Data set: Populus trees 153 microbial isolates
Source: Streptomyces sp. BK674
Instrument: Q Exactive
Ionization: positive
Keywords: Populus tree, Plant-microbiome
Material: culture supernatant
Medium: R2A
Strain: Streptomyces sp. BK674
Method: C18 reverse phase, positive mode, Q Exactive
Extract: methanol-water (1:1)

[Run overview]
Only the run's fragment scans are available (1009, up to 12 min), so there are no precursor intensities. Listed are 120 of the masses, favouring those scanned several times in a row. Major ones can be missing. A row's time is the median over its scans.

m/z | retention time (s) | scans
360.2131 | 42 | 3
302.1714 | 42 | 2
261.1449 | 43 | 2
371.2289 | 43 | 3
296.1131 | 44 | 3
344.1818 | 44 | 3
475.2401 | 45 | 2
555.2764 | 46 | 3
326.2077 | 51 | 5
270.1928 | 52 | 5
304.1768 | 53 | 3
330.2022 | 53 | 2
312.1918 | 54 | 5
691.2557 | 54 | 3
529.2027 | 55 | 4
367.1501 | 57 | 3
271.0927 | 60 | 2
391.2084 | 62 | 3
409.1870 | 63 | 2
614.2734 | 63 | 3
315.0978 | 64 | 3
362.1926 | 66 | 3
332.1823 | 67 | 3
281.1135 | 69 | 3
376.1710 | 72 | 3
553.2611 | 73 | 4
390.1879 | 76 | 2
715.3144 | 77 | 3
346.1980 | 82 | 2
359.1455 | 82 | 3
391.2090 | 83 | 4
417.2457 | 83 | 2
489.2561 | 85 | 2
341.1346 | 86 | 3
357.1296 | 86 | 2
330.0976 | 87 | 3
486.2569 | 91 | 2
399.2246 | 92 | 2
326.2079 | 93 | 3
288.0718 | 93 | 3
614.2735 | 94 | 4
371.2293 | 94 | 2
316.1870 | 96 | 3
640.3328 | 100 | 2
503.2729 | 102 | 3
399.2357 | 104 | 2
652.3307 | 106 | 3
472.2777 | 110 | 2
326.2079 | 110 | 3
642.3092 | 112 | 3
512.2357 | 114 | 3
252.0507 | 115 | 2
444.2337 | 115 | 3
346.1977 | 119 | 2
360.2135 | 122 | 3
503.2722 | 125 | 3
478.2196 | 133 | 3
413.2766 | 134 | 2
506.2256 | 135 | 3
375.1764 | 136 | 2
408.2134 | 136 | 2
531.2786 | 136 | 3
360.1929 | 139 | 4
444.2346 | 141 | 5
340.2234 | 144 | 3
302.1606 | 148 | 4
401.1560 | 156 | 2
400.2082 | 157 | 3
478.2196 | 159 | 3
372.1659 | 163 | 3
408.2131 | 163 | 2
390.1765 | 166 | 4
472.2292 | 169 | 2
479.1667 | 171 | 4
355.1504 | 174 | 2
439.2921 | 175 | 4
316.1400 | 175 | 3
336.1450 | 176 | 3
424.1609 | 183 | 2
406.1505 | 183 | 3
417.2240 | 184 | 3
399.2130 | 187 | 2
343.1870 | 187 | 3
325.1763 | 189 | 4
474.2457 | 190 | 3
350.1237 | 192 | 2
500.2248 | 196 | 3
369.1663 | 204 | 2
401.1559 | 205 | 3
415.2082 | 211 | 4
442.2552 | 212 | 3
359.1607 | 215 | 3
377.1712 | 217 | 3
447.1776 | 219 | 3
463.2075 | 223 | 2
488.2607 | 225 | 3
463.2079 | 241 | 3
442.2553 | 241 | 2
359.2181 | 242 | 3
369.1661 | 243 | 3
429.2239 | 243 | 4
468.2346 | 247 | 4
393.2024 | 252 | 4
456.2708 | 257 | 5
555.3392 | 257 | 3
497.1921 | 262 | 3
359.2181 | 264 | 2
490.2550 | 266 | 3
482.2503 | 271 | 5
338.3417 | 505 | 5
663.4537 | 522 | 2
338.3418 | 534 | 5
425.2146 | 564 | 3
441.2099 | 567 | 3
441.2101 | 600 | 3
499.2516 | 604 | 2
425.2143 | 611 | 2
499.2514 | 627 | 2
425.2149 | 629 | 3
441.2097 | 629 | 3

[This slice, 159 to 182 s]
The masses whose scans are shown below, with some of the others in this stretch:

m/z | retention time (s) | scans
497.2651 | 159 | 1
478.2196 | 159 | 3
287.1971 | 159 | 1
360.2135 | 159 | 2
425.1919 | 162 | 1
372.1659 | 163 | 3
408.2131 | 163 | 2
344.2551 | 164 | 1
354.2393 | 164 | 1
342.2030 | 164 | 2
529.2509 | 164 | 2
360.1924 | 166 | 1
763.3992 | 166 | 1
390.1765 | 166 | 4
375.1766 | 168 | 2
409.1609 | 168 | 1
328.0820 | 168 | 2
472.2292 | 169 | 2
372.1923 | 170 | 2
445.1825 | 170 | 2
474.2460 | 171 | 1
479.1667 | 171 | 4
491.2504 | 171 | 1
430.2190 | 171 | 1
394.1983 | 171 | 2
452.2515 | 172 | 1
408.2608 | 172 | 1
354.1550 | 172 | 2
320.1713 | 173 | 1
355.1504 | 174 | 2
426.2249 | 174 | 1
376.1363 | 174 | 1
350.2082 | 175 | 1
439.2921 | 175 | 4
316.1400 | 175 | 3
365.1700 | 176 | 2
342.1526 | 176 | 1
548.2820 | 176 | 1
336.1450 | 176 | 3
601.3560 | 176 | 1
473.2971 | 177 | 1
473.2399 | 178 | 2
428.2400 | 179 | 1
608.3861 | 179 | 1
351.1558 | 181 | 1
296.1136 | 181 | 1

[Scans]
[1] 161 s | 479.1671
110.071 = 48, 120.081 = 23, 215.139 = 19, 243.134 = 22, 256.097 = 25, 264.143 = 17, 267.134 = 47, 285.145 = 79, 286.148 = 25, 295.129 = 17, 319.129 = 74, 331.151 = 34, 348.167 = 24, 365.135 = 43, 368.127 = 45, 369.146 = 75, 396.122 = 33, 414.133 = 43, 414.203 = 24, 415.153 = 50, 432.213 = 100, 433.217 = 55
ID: Likely formula C22H26N2O10 ([M+H]+, ion C22H27N2O10+). This scan alone may not settle the call. Estimated probability 0.78.
Peak assignments: 369.146 = C20H21N2O5+ | 368.127 = C21H20O6+• | 365.135 = C17H21N2O7+ | 348.167 = C18H24N2O5+• | 331.151 = C14H23N2O7+ | 319.129 = C16H19N2O5+ | 295.129 = C14H19N2O5+ | 285.145 = C13H21N2O5+ | 267.134 = C13H19N2O4+ | 256.097 = C15H14NO3+ | 243.134 = C11H19N2O4+ | 215.139 = C10H19N2O3+

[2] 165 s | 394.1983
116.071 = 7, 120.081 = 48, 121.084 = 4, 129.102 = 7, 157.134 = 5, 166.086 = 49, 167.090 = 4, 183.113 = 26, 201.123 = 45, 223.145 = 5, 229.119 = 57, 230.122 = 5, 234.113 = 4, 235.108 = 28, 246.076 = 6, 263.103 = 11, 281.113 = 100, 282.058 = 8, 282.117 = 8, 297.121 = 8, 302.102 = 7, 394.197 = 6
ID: Tentatively Leu-Asp-Phe, CC(C)CC(N)C(=O)NC(CC(=O)O)C(=O)NC(Cc1ccccc1)C(=O)O or a related isomer (C19H27N3O6, [M+H]+). Estimated probability 0.51.
Peak assignments: 394.197 = precursor | 302.102 = C16H16NO5+ | 281.113 = C13H17N2O5+ | 263.103 = C13H15N2O4+ | 246.076 = C13H12NO4+ | 235.108 = C12H15N2O3+ | 234.113 = C13H16NO3+ | 229.119 = C10H17N2O4+ | 223.145 = C12H19N2O2+ | 201.123 = C9H17N2O3+ | 183.113 = C9H15N2O2+ | 166.086 = C9H12NO2+ | 157.134 = C8H17N2O+ | 116.071 = C5H10NO2+

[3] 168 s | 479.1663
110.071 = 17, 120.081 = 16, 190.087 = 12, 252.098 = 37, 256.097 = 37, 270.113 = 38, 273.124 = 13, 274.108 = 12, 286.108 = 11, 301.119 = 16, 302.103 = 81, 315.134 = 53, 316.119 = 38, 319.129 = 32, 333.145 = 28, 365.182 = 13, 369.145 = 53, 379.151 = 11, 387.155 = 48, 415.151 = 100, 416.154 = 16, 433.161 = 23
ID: Likely formula C22H26N2O10 ([M+H]+, ion C22H27N2O10+). Estimated probability 0.86.
Peak assignments: 433.161 = C21H25N2O8+ loss of CH2O2 | 415.151 = C21H23N2O7+ loss of CH2O2 + H2O | 387.155 = C20H23N2O6+ loss of C2H4O4 | 379.151 = C18H23N2O7+ | 369.145 = C20H21N2O5+ | 333.145 = C17H21N2O5+ | 319.129 = C16H19N2O5+ | 316.119 = C17H18NO5+ | 315.134 = C17H19N2O4+ | 302.103 = C16H16NO5+ | 301.119 = C16H17N2O4+ | 286.108 = C16H16NO4+ | 274.108 = C15H16NO4+ | 273.124 = C15H17N2O3+ | 270.113 = C16H16NO3+ | 256.097 = C15H14NO3+ | 190.087 = C11H12NO2+

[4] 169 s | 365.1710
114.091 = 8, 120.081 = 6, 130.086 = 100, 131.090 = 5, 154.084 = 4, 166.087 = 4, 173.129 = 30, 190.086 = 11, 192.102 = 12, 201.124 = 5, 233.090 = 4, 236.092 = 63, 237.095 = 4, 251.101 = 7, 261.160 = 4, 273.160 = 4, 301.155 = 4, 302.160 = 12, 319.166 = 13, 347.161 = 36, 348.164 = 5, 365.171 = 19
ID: The ion is C18H25N2O6+. Estimated probability 0.99.
Peak assignments: 365.171 = precursor | 347.161 = C18H23N2O5+ loss of H2O | 319.166 = C17H23N2O4+ loss of CH2O2 | 301.155 = C17H21N2O3+ loss of CH2O2 + H2O | 261.160 = C15H21N2O2+ | 236.092 = C12H14NO4+ | 201.124 = C9H17N2O3+ | 192.102 = C11H14NO2+ | 190.086 = C11H12NO2+ | 173.129 = C8H17N2O2+ | 130.086 = C6H12NO2+ | 114.091 = C6H12NO+

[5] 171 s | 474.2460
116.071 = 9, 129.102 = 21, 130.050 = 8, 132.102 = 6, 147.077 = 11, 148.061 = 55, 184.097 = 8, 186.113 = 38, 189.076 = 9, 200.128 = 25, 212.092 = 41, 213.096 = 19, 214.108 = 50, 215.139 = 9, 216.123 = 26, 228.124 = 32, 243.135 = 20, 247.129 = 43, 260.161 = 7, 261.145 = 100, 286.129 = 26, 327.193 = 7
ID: Likely formula C21H35N3O9 ([M+H]+, ion C21H36N3O9+). This scan alone may not settle the call. Estimated probability 0.88.
Peak assignments: 327.193 = C16H27N2O5+ | 286.129 = C13H20NO6+ | 261.145 = C11H21N2O5+ | 260.161 = C11H22N3O4+ | 247.129 = C10H19N2O5+ | 243.135 = C11H19N2O4+ | 228.124 = C11H18NO4+ | 216.123 = C10H18NO4+ | 215.139 = C10H19N2O3+ | 214.108 = C10H16NO4+ | 212.092 = C10H14NO4+ | 200.128 = C10H18NO3+ | 189.076 = C8H13O5+ | 186.113 = C9H16NO3+ | 184.097 = C9H14NO3+ | 148.061 = C5H10NO4+ | 147.077 = C5H11N2O3+ | 132.102 = C6H14NO2+ | 130.050 = C5H8NO3+ | 116.071 = C5H10NO2+

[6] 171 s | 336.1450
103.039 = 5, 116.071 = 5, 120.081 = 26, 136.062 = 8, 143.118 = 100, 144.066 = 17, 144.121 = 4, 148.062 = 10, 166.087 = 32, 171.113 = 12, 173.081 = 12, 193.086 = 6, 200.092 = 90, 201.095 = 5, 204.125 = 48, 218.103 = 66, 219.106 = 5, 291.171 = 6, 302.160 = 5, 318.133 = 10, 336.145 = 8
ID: By mass alone: 173.081 C8H13O4+, 171.113 C8H15N2O2+, 148.062 C6H6N5+, 144.066 C6H10NO3+, 143.118 C7H15N2O+, 136.062 C5H6N5+, 116.071 C5H10NO2+, 103.039 C4H7O3+. No formula scored well. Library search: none.

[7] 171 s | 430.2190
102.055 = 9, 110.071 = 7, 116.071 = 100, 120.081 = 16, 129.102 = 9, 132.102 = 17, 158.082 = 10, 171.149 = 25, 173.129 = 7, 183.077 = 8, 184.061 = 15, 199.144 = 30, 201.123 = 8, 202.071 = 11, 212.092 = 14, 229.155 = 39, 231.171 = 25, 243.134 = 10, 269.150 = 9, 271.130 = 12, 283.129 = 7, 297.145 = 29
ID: Tentative composition C19H32N3O8+. Estimated probability 0.79.
Peak assignments: 297.145 = C14H21N2O5+ | 283.129 = C13H19N2O5+ | 271.130 = C12H19N2O5+ | 269.150 = C13H21N2O4+ | 243.134 = C11H19N2O4+ | 231.171 = C11H23N2O3+ | 229.155 = C11H21N2O3+ | 212.092 = C10H14NO4+ | 202.071 = C8H12NO5+ | 201.123 = C9H17N2O3+ | 199.144 = C10H19N2O2+ | 184.061 = C8H10NO4+ | 183.077 = C8H11N2O3+ | 173.129 = C8H17N2O2+ | 171.149 = C9H19N2O+ | 158.082 = C7H12NO3+ | 132.102 = C6H14NO2+ | 116.071 = C5H10NO2+ | 110.071 = C5H8N3+ | 102.055 = C4H8NO2+

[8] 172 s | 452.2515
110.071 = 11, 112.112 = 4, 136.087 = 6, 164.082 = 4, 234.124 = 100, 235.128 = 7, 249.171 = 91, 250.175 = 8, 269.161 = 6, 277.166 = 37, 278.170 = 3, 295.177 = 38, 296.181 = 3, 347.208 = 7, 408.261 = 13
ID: Tentative composition C21H34N5O6+. Estimated probability 0.60.
Peak assignments: 408.261 = C20H34N5O4+ loss of CO2 | 347.208 = C18H27N4O3+ | 295.177 = C14H23N4O3+ | 277.166 = C14H21N4O2+ | 269.161 = C12H21N4O3+ | 249.171 = C13H21N4O+ | 234.124 = C12H16N3O2+ | 164.082 = C8H10N3O+ | 136.087 = C7H10N3+ | 110.071 = C5H8N3+

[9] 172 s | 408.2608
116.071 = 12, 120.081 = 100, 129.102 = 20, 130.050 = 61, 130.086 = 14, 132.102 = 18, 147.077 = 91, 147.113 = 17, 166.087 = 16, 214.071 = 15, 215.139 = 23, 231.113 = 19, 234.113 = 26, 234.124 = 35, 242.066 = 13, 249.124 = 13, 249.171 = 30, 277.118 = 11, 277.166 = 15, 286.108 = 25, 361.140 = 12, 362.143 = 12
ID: Likely formula C20H33N5O4 ([M+H]+, ion C20H34N5O4+). This scan alone may not settle the call. Estimated probability 0.80.
Peak assignments: 277.166 = C14H21N4O2+ | 277.118 = C14H17N2O4+ | 249.171 = C13H21N4O+ | 249.124 = C13H17N2O3+ | 234.124 = C12H16N3O2+ | 234.113 = C13H16NO3+ | 231.113 = C13H15N2O2+ | 215.139 = C10H19N2O3+ | 166.087 = C9H12NO2+ | 147.113 = C6H15N2O2+ | 147.077 = C5H11N2O3+ | 132.102 = C6H14NO2+ | 130.086 = C6H12NO2+ | 130.050 = C5H8NO3+ | 116.071 = C5H10NO2+

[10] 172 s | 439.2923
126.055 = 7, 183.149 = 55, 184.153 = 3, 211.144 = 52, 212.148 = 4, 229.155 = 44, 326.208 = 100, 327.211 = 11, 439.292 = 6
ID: Likely formula C22H38N4O5 ([M+H]+, ion C22H39N4O5+). Estimated probability 1.00. Likely class: Polypeptides.
Peak assignments: 439.292 = precursor | 326.208 = C16H28N3O4+ | 229.155 = C11H21N2O3+ | 211.144 = C11H19N2O2+ | 183.149 = C10H19N2O+ | 126.055 = C6H8NO2+
Candidates for C22H38N4O5 [M+H]+, with the chance of each: CC(C)CC(N)C(=O)N1CCCC1C(=O)N1CCCC1C(=O)NC(CC(C)C)C(=O)O, p=0.09 | CCC(C)C(N)C(=O)N1CCCC1C(=O)N1CCCC1C(=O)NC(CC(C)C)C(=O)O (in silico), p=0.07 | CCC(C)C(NC(=O)C1CCCN1C(=O)C1CCCN1C(=O)C(N)CC(C)C)C(=O)O (in silico), p=0.04 | CCC(C)C(N)C(=O)N1CCCC1C(=O)N1CCCC1C(=O)NC(C(=O)O)C(C)CC (in silico), p=0.04 | other, p=0.76

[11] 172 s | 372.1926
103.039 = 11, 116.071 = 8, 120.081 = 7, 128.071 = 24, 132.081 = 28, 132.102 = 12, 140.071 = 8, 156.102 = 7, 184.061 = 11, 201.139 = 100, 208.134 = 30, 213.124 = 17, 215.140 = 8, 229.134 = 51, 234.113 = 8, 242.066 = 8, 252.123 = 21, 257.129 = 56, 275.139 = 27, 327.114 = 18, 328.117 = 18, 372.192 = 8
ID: Likely formula C20H25N3O4 ([M+H]+, ion C20H26N3O4+). Estimated probability 0.90. Likely class: Carboxylic acids and derivatives.
Peak assignments: 372.192 = precursor | 275.139 = C15H19N2O3+ loss of C5H7NO | 257.129 = C15H17N2O2+ | 252.123 = C13H18NO4+ | 234.113 = C13H16NO3+ | 229.134 = C14H17N2O+ | 215.140 = C10H19N2O3+ | 213.124 = C10H17N2O3+ | 208.134 = C12H18NO2+ | 201.139 = C13H17N2+ | 184.061 = C8H10NO4+ | 156.102 = C8H14NO2+ | 140.071 = C7H10NO2+ | 132.102 = C6H14NO2+ | 132.081 = C9H10N+ | 128.071 = C6H10NO2+ | 116.071 = C5H10NO2+ | 103.039 = C4H7O3+

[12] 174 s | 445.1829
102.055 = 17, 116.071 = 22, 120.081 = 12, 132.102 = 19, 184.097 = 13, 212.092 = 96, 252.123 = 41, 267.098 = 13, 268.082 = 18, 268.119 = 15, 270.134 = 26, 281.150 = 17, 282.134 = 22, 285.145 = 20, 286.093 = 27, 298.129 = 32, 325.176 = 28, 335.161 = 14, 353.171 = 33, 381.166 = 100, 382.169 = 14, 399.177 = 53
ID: Likely formula C19H28N2O10 ([M+H]+, ion C19H29N2O10+). Estimated probability 0.75.
Peak assignments: 399.177 = C18H27N2O8+ loss of CH2O2 | 381.166 = C18H25N2O7+ loss of CH2O2 + H2O | 353.171 = C17H25N2O6+ loss of C2H4O4 | 335.161 = C17H23N2O5+ | 325.176 = C16H25N2O5+ | 298.129 = C14H20NO6+ | 286.093 = C12H16NO7+ | 285.145 = C13H21N2O5+ | 282.134 = C14H20NO5+ | 281.150 = C14H21N2O4+ | 270.134 = C13H20NO5+ | 268.119 = C13H18NO5+ | 268.082 = C12H14NO6+ | 267.098 = C12H15N2O5+ | 252.123 = C13H18NO4+ | 212.092 = C10H14NO4+ | 184.097 = C9H14NO3+ | 132.102 = C6H14NO2+ | 116.071 = C5H10NO2+ | 102.055 = C4H8NO2+

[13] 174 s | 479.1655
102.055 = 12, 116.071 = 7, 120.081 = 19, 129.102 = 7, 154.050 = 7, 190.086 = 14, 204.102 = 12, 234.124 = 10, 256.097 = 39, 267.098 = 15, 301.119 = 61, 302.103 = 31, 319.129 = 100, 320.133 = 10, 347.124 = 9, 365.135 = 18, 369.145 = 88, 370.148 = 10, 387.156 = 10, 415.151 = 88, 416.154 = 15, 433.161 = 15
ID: Likely formula C22H26N2O10 ([M+H]+, ion C22H27N2O10+). This scan alone may not settle the call. Estimated probability 0.80.
Peak assignments: 433.161 = C21H25N2O8+ loss of CH2O2 | 415.151 = C21H23N2O7+ loss of CH2O2 + H2O | 387.156 = C20H23N2O6+ loss of C2H4O4 | 369.145 = C20H21N2O5+ | 365.135 = C17H21N2O7+ | 347.124 = C17H19N2O6+ | 319.129 = C16H19N2O5+ | 302.103 = C16H16NO5+ | 301.119 = C16H17N2O4+ | 267.098 = C12H15N2O5+ | 256.097 = C15H14NO3+ | 204.102 = C12H14NO2+ | 190.086 = C11H12NO2+ | 154.050 = C7H8NO3+ | 116.071 = C5H10NO2+ | 102.055 = C4H8NO2+

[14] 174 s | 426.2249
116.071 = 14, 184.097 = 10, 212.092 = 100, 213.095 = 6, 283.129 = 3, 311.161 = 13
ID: By mass alone: 116.071 C5H10NO2+. Formula candidates: C20H32N3O7+ 0.18. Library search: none.

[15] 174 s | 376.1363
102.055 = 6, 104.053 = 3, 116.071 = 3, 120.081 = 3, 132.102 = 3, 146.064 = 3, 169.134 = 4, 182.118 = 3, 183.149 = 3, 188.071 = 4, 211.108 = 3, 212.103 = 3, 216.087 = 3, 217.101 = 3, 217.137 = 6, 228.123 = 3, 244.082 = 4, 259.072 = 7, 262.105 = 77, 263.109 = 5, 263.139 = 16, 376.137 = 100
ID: Tentative composition C17H23NNaO7+. Estimated probability 0.67.
Peak assignments: 376.137 = precursor | 262.105 = C12H17NNaO4+ | 244.082 = C10H14NO6+ | 228.123 = C11H18NO4+ | 188.071 = C11H10NO2+ | 102.055 = C4H8NO2+

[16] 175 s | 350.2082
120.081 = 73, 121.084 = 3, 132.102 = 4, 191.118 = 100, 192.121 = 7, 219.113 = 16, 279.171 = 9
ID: Tentatively Ala-Phe-Leu, CC(C)CC(NC(=O)C(Cc1ccccc1)NC(=O)C(C)N)C(=O)O or a related isomer (C18H27N3O4, [M+H]+). Estimated probability 0.51.
Peak assignments: 279.171 = C15H23N2O3+ loss of C3H5NO | 219.113 = C12H15N2O2+ | 191.118 = C11H15N2O+ | 132.102 = C6H14NO2+
Candidates for C18H27N3O4 [M+H]+, with the chance of each: Ala-Phe-Leu, CC(C)CC(NC(=O)C(Cc1ccccc1)NC(=O)C(C)N)C(=O)O, p=0.11 | Ala-Phe-Ile, CCC(C)C(NC(=O)C(Cc1ccccc1)NC(=O)C(C)N)C(=O)O, p=0.06 | other, p=0.83

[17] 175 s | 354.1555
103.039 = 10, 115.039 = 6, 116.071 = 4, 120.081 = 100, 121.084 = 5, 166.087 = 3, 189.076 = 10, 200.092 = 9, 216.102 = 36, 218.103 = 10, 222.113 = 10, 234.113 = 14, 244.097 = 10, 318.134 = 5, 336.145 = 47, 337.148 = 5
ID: Likely formula C17H23NO7 ([M+H]+, ion C17H24NO7+). Estimated probability 0.99.
Peak assignments: 336.145 = C17H22NO6+ loss of H2O | 318.134 = C17H20NO5+ loss of 2 H2O | 244.097 = C14H14NO3+ | 234.113 = C13H16NO3+ | 222.113 = C12H16NO3+ | 218.103 = C9H16NO5+ | 216.102 = C13H14NO2+ | 200.092 = C9H14NO4+ | 189.076 = C8H13O5+ | 115.039 = C5H7O3+ | 103.039 = C4H7O3+

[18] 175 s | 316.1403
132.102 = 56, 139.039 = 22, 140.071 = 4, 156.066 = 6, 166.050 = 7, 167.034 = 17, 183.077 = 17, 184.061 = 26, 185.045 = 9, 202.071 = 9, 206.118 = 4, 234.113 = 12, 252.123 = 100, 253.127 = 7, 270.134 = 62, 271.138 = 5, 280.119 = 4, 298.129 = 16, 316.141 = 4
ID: Likely formula C14H21NO7 ([M+H]+, ion C14H22NO7+). Estimated probability 0.91. Likely class: Carboxylic acids and derivatives.
Peak assignments: 316.141 = precursor | 298.129 = C14H20NO6+ loss of H2O | 270.134 = C13H20NO5+ loss of CH2O2 | 252.123 = C13H18NO4+ loss of CH2O2 + H2O | 234.113 = C13H16NO3+ | 202.071 = C8H12NO5+ | 185.045 = C8H9O5+ | 184.061 = C8H10NO4+ | 167.034 = C8H7O4+ | 166.050 = C8H8NO3+ | 156.066 = C7H10NO3+ | 140.071 = C7H10NO2+ | 139.039 = C7H7O3+ | 132.102 = C6H14NO2+

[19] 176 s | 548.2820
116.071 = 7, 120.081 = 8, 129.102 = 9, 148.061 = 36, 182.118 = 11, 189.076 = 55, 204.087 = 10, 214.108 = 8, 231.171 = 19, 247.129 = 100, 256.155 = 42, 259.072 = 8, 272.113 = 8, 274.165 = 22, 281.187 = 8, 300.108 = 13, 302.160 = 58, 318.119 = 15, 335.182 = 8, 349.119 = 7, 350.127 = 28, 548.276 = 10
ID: Formula candidates: C24H42N3O11+ 0.68. The first would be C24H41N3O11 as [M+H]+. Under C24H42N3O11+: fragments: 335.182 C14H27N2O7+, 318.119 C13H20NO8+, 302.160 C14H24NO6+, 300.108 C13H18NO7+, 281.187 C15H25N2O3+, 274.165 C13H24NO5+, 272.113 C12H18NO6+, 259.072 C13H11N2O4+, 256.155 C13H22NO4+, 247.129 C10H19N2O5+, 231.171 C11H23N2O3+, 214.108 C10H16NO4+, 204.087 C8H14NO5+, 189.076 C8H13O5+, 182.118 C10H16NO2+, 148.061 C5H10NO4+, 116.071 C5H10NO2+. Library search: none.

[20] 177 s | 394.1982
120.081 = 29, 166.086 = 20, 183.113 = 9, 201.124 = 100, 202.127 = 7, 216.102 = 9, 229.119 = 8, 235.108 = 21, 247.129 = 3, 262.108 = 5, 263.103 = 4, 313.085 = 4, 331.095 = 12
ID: Likely formula C19H27N3O6 ([M+H]+, ion C19H28N3O6+). Estimated probability 0.97. Likely class: Polypeptides.
Peak assignments: 262.108 = C14H16NO4+ | 235.108 = C12H15N2O3+ | 229.119 = C10H17N2O4+ | 216.102 = C13H14NO2+ | 201.124 = C9H17N2O3+ | 183.113 = C9H15N2O2+ | 166.086 = C9H12NO2+

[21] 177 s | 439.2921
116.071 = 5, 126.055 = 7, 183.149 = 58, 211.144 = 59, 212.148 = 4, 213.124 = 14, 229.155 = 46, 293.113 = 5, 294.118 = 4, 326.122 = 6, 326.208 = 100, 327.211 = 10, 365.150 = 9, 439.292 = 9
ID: Likely formula C22H38N4O5 ([M+H]+, ion C22H39N4O5+). Estimated probability 0.98. Likely class: Polypeptides.
Peak assignments: 439.292 = precursor | 326.208 = C16H28N3O4+ | 229.155 = C11H21N2O3+ | 213.124 = C10H17N2O3+ | 211.144 = C11H19N2O2+ | 183.149 = C10H19N2O+ | 126.055 = C6H8NO2+ | 116.071 = C5H10NO2+
Candidates for C22H38N4O5 [M+H]+, with the chance of each: CC(C)CC(N)C(=O)N1CCCC1C(=O)N1CCCC1C(=O)NC(CC(C)C)C(=O)O, p=0.09 | CCC(C)C(N)C(=O)N1CCCC1C(=O)N1CCCC1C(=O)NC(CC(C)C)C(=O)O (in silico), p=0.07 | CCC(C)C(NC(=O)C1CCCN1C(=O)C1CCCN1C(=O)C(N)CC(C)C)C(=O)O (in silico), p=0.04 | CCC(C)C(N)C(=O)N1CCCC1C(=O)N1CCCC1C(=O)NC(C(=O)O)C(C)CC (in silico), p=0.04 | other, p=0.76

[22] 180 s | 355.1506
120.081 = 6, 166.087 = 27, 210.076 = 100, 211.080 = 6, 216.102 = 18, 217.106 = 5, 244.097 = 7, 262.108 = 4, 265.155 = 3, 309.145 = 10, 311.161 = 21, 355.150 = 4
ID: Likely formula C16H22N2O7 ([M+H]+, ion C16H23N2O7+). Estimated probability 0.91. Likely class: Carboxylic acids and derivatives.
Peak assignments: 355.150 = precursor | 311.161 = C15H23N2O5+ loss of CO2 | 309.145 = C15H21N2O5+ loss of CH2O2 | 262.108 = C14H16NO4+ loss of C2H7NO3 | 244.097 = C14H14NO3+ | 216.102 = C13H14NO2+ | 210.076 = C10H12NO4+ | 166.087 = C9H12NO2+

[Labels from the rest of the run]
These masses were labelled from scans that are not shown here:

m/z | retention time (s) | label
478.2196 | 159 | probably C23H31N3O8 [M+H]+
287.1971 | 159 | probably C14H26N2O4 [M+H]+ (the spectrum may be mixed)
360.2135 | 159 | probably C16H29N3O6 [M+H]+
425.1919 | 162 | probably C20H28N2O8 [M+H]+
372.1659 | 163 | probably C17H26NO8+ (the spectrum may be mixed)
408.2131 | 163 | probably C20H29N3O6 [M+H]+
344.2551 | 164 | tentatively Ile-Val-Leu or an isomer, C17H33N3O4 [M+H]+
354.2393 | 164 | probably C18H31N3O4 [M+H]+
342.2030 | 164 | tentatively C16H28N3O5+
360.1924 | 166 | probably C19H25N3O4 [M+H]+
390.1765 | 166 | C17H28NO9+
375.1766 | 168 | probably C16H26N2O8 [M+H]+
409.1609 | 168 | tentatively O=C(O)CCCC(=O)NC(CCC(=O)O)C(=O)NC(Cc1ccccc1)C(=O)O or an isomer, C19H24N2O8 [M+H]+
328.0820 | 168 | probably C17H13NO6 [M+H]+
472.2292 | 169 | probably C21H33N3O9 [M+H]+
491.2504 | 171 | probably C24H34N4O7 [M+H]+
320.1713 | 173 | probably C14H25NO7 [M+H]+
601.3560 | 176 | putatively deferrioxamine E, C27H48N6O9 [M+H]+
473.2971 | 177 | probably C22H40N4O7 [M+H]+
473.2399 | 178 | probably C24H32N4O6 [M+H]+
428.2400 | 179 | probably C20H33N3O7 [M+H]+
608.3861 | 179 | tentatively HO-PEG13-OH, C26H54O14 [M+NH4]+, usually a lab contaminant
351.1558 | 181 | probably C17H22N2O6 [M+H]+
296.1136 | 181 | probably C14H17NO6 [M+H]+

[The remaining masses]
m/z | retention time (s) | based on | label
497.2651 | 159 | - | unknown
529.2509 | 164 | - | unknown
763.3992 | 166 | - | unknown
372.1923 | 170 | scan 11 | probably C20H25N3O4 [M+H]+
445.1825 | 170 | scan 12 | probably C19H28N2O10 [M+H]+
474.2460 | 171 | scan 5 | probably C21H35N3O9 [M+H]+
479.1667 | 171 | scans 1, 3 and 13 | probably C22H26N2O10 [M+H]+
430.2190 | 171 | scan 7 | tentatively C19H32N3O8+
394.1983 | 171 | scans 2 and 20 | tentatively Leu-Asp-Phe or an isomer, C19H27N3O6 [M+H]+
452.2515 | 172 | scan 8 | tentatively C21H34N5O6+
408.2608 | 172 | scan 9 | probably C20H33N5O4 [M+H]+
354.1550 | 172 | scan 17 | probably C17H23NO7 [M+H]+
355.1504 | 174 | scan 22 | probably C16H22N2O7 [M+H]+
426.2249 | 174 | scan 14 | unknown
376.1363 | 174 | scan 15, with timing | probably [M+Na]+ of the molecule that gives 354.1550 (C17H23NO7)
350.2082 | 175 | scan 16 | tentatively Ala-Phe-Leu or an isomer, C18H27N3O4 [M+H]+
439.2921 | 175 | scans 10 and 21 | probably C22H38N4O5 [M+H]+
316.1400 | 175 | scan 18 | probably C14H21NO7 [M+H]+
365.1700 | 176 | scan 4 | C18H25N2O6+
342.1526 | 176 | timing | probably [M+Na]+ of the molecule that gives 320.1713 (C14H25NO7)
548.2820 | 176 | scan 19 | unknown
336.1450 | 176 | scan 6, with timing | probably [M+H-H2O]+ of the molecule that gives 354.1550 (C17H23NO7)

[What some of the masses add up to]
- At 172 s, 3 masses probably come from one molecule, C17H23NO7: 354.1550 [M+H]+, 376.1363 [M+Na]+ and 336.1450 [M+H-H2O]+.
- At 173 s, 2 masses probably come from one molecule, C14H25NO7: 320.1713 [M+H]+ and 342.1526 [M+Na]+.